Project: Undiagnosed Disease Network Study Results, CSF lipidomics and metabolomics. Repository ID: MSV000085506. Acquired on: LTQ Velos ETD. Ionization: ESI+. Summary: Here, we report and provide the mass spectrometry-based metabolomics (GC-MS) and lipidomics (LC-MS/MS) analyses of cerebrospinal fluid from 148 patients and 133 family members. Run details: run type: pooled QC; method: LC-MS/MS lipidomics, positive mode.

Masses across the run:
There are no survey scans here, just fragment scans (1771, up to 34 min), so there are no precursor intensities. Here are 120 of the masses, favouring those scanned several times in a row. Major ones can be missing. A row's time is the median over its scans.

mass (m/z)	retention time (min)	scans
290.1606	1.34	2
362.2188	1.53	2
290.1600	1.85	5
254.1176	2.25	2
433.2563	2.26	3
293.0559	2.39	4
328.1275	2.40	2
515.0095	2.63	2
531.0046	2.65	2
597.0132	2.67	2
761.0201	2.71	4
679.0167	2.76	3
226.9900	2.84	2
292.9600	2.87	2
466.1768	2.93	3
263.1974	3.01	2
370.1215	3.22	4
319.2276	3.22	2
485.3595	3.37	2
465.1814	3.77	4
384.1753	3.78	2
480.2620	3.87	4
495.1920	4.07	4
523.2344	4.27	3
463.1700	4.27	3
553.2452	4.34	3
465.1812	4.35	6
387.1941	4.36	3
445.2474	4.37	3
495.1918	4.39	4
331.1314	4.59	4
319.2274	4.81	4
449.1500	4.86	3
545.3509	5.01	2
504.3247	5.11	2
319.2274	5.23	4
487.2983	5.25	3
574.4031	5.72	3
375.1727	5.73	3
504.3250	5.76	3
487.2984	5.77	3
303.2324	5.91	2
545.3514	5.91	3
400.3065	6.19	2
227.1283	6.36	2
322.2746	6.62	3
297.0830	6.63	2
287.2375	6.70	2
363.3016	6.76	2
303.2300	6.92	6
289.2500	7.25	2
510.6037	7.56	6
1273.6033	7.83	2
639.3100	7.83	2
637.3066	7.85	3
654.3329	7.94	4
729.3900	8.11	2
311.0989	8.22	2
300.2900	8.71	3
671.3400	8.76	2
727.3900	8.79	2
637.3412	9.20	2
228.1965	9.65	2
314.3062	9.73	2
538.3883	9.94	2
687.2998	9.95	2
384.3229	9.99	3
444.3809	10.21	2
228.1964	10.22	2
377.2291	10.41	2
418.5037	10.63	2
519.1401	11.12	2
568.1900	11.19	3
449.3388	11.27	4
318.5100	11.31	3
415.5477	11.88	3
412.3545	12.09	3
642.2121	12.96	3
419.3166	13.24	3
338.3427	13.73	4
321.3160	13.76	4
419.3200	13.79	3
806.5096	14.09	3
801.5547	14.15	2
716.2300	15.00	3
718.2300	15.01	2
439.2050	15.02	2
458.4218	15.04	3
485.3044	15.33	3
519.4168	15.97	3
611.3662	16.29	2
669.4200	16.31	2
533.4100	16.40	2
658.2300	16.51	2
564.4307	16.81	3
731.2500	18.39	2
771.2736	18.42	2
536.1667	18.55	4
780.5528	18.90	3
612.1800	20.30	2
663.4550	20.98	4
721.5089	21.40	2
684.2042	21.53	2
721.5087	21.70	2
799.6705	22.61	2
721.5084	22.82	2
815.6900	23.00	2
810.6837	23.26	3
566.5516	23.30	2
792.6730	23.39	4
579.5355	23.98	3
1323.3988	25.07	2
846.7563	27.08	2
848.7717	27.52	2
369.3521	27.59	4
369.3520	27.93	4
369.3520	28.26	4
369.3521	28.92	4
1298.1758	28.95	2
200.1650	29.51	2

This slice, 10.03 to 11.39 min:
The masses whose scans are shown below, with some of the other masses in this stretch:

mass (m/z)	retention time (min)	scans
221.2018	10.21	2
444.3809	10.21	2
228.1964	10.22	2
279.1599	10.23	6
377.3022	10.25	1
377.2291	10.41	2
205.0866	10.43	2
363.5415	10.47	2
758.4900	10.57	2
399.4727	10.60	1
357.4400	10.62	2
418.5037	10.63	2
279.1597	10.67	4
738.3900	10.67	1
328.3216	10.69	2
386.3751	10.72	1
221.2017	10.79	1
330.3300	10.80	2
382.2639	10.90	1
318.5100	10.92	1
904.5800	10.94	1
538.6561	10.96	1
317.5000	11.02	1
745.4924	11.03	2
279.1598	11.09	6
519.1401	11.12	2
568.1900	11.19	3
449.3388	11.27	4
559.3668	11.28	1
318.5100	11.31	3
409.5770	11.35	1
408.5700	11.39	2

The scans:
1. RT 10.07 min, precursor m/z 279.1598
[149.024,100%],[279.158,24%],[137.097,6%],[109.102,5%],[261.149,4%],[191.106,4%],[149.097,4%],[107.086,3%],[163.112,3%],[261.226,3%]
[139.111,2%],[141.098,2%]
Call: [M+H]+ of C16H22O4; a weak lead is Dibutyl phthalate, CCCCOC(=O)c1ccccc1C(=O)OCCCC or something close to it. (p = 0.50).
Assigned peaks: 279.158 C16H23O4+ precursor | 261.149 C16H21O3+ loss of H2O | 149.024 C8H5O3+ | 137.097 C9H13O+ | 109.102 C8H13+

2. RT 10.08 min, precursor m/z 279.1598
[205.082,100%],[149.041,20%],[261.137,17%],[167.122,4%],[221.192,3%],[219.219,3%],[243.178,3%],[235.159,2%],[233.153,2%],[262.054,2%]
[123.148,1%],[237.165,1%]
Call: Ion formula C16H23O4+; adduct and structure open. A better scan would help confirm this. Some main peaks are unassigned, so the spectrum may be mixed.

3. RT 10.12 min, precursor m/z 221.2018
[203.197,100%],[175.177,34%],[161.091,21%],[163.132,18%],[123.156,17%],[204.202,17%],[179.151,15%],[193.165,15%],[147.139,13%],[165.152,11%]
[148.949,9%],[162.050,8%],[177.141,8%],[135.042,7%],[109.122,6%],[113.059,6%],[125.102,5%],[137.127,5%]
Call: Tentative composition C14H25N2+. A better scan would help confirm this.

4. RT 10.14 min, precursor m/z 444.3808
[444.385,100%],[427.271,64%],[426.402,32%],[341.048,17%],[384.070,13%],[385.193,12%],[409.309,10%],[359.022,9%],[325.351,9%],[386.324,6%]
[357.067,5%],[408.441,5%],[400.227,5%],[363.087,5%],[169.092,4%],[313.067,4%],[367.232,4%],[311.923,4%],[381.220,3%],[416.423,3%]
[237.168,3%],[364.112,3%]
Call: Likely siloxane background ion. A better scan would help confirm this. (p = 0.93)

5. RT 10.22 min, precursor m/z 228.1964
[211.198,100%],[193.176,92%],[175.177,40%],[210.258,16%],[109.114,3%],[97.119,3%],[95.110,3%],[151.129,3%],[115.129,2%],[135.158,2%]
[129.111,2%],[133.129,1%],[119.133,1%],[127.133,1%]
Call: Tentative composition C13H26NO2+. Some main peaks are unassigned, so the spectrum may be mixed.

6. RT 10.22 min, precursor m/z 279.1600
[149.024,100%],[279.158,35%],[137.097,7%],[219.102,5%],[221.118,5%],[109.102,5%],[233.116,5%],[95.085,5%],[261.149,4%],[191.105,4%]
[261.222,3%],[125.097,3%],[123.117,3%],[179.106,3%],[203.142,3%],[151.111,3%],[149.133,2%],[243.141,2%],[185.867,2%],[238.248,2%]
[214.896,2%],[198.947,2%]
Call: C16H23O4+; most likely C16H22O4 as [M+H]+. No structure assigned. (p = 0.95).
Assigned peaks: 279.158 C16H23O4+ precursor | 261.149 C16H21O3+ loss of H2O | 221.118 C13H17O3+ loss of C3H6O | 219.102 C13H15O3+ loss of C3H8O | 149.024 C8H5O3+ | 137.097 C9H13O+ | 109.102 C8H13+ | 95.085 C7H11+

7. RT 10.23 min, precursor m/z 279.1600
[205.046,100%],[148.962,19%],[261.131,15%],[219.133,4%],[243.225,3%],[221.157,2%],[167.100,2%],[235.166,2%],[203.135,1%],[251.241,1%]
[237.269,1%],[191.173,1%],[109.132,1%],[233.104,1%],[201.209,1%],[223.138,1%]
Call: Ion formula C16H23O4+; adduct and structure open. A better scan would help confirm this. Some main peaks are unassigned, so the spectrum may be mixed.

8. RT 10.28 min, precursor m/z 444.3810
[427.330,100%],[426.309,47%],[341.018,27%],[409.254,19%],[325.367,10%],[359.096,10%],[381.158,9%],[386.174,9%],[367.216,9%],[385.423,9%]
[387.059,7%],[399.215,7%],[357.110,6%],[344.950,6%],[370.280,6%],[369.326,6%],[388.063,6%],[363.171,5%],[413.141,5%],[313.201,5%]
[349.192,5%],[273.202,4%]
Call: Likely siloxane background ion. A better scan would help confirm this. (p = 0.93)

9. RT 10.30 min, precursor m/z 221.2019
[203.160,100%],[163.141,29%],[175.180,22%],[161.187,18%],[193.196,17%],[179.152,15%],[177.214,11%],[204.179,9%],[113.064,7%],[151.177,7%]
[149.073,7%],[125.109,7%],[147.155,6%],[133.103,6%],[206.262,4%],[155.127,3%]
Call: Tentative composition C14H25N2+. A better scan would help confirm this.

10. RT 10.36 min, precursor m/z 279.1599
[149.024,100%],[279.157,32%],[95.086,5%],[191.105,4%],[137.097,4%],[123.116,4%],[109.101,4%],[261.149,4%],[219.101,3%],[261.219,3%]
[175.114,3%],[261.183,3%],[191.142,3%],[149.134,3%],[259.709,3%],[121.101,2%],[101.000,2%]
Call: C16H23O4+; most likely C16H22O4 as [M+H]+. No structure assigned. A better scan would help confirm this. (p = 0.89).
Assigned peaks: 279.157 C16H23O4+ precursor | 149.024 C8H5O3+ | 137.097 C9H13O+ | 95.086 C7H11+

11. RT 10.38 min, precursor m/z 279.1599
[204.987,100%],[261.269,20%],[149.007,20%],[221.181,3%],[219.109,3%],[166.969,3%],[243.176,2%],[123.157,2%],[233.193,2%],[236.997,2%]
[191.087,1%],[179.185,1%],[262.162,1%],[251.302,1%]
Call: Ion formula C16H23O4+; adduct and structure open. A better scan would help confirm this. Some main peaks are unassigned, so the spectrum may be mixed.

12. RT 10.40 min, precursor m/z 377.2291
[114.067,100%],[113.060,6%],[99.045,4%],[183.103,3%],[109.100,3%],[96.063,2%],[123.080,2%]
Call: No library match. No formula scored well. By mass alone: 114.067 C4H8N3O+, 113.060 C6H9O2+.

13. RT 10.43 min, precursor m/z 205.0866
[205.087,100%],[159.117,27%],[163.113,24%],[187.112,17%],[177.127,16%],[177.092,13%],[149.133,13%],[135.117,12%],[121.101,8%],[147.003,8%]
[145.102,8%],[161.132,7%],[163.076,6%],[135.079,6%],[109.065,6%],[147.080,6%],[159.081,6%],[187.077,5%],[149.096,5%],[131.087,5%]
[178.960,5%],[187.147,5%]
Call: Tentative composition C12H13O3+. A better scan would help confirm this.

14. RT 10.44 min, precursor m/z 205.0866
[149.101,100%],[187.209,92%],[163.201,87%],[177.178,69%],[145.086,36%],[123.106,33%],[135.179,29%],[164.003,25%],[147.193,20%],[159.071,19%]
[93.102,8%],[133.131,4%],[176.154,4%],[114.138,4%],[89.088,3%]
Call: Tentative composition C12H13O3+. A better scan would help confirm this. Some main peaks are unassigned, so the spectrum may be mixed.

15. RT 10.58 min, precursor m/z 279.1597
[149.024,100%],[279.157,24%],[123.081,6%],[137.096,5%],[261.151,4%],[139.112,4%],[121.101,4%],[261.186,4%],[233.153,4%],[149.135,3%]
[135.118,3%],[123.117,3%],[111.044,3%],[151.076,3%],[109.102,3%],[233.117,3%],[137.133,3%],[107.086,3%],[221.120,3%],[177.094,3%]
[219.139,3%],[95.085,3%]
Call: C16H23O4+; most likely C16H22O4 as [M+H]+. No structure assigned. (p = 1.00). Class: Benzene and substituted derivatives.
Structure candidates for C16H22O4 [M+H]+, most likely first: Dibutyl phthalate, CCCCOC(=O)c1ccccc1C(=O)OCCCC: 0.17 | Diisobutyl phthalate, CC(C)COC(=O)c1ccccc1C(=O)OCC(C)C: 0.08 | Octyl hydrogen phthalate, CCCCCCCCOC(=O)c1ccccc1C(=O)O: 0.04 | MEHP, CCCCC(CC)COC(=O)c1ccccc1C(=O)O: 0.04 | not listed: 0.67
Assigned peaks: 279.157 C16H23O4+ precursor | 149.024 C8H5O3+ | 137.096 C9H13O+ | 123.081 C8H11O+

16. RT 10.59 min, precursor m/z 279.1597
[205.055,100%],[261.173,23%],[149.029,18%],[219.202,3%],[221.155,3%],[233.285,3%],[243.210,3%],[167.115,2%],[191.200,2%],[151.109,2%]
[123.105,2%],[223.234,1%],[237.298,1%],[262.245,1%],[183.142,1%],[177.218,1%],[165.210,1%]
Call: Ion formula C16H23O4+; adduct and structure open. A better scan would help confirm this. Some main peaks are unassigned, so the spectrum may be mixed.

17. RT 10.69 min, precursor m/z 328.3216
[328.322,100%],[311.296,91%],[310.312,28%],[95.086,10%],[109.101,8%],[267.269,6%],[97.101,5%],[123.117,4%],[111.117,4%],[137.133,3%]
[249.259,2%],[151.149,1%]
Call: Likely NAE 18:0, CCCCCCCCCCCCCCCCCC(=O)NCCO or a close isomer (C20H41NO2, [M+H]+). (p = 0.70).
Assigned peaks: 328.322 C20H42NO2+ precursor | 311.296 C20H39O2+ loss of NH3 | 310.312 C20H40NO+ loss of H2O | 267.269 C18H35O+ loss of C2H7NO | 123.117 C9H15+ | 111.117 C8H15+ | 109.101 C8H13+ | 97.101 C7H13+ | 95.086 C7H11+

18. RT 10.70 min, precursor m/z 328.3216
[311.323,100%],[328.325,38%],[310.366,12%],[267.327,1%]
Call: Ion formula C20H42NO2+; adduct and structure open. Some main peaks are unassigned, so the spectrum may be mixed.

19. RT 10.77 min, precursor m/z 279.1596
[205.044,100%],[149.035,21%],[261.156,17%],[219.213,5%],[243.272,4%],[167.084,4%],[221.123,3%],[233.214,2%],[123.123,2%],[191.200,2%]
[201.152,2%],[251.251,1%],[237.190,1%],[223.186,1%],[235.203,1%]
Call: Ion formula C16H23O4+; adduct and structure open. A better scan would help confirm this. Some main peaks are unassigned, so the spectrum may be mixed.

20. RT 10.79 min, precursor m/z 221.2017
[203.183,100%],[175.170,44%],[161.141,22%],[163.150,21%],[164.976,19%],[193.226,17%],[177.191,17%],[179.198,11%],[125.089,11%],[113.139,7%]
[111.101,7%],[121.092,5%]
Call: Tentative composition C14H25N2+. A better scan would help confirm this.

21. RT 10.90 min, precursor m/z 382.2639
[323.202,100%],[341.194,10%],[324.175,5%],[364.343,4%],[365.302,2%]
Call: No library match. No formula scored well.

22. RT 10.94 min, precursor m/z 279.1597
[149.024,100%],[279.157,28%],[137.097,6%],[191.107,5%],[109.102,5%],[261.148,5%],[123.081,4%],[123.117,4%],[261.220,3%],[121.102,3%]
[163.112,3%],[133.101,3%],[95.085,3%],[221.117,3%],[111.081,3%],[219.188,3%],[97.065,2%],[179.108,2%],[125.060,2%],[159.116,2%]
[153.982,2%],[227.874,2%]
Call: C16H23O4+; most likely C16H22O4 as [M+H]+. No structure assigned. (p = 0.95).
Assigned peaks: 279.157 C16H23O4+ precursor | 191.107 C12H15O2+ loss of C4H8O2 | 149.024 C8H5O3+ | 137.097 C9H13O+ | 123.081 C8H11O+ | 109.102 C8H13+

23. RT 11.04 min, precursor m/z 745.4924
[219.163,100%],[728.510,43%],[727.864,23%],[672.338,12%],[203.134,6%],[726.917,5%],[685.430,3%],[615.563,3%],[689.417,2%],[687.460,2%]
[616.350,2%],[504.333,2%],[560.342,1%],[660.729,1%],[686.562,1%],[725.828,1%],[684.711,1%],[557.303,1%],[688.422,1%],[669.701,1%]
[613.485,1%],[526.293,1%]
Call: C44H65N4O6+; most likely C44H61N3O6 as [M+NH4]+. No structure assigned. Another ion of the same compound would help confirm this. (p = 0.72).
Assigned peaks: 219.163 C14H21NO+•

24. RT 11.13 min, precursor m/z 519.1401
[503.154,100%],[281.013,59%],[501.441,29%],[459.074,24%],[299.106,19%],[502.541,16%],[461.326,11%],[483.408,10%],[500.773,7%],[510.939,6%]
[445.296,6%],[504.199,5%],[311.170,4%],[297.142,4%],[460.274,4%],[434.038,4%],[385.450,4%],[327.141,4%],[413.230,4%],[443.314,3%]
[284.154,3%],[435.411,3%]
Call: Likely siloxane background ion. A better scan would help confirm this. (p = 0.93)

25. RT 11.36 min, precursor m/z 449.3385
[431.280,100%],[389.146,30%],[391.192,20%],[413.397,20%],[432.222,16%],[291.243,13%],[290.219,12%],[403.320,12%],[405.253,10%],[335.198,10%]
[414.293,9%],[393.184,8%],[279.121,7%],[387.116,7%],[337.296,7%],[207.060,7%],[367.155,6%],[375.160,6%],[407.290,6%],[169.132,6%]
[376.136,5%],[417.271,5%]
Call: Tentative composition C26H45N2O4+. A better scan would help confirm this.

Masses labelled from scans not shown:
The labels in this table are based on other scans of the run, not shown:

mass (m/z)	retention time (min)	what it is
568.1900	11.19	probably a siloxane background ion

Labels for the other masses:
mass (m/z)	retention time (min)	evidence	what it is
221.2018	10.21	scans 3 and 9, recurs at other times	tentatively C14H25N2+ (perhaps background, or a peak's tail)
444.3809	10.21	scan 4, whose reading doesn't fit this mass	unassigned
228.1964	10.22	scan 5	tentatively C13H26NO2+ (the spectrum may be mixed)
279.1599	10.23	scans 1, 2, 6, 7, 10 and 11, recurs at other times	tentatively Dibutyl phthalate or an isomer, C16H22O4 [M+H]+, usually a lab contaminant (perhaps background, or a peak's tail)
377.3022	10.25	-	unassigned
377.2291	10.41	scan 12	unassigned
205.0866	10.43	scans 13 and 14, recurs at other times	tentatively C12H13O3+ (perhaps background, or a peak's tail)
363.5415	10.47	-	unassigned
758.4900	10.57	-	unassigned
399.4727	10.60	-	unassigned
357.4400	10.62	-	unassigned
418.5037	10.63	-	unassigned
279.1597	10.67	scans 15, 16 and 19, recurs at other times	probably C16H22O4 [M+H]+ (perhaps background, or a peak's tail)
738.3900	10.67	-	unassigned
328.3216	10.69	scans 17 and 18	likely NAE 18:0 or an isomer, C20H41NO2 [M+H]+
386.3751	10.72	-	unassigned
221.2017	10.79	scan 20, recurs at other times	tentatively C14H25N2+ (perhaps background, or a peak's tail)
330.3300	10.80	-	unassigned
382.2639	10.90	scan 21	unassigned
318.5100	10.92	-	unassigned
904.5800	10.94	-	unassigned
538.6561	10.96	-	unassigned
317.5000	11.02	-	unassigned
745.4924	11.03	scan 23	probably C44H61N3O6 [M+NH4]+
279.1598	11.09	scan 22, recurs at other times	probably C16H22O4 [M+H]+ (perhaps background, or a peak's tail)
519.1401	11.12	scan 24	probably a siloxane background ion
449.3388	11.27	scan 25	tentatively C26H45N2O4+
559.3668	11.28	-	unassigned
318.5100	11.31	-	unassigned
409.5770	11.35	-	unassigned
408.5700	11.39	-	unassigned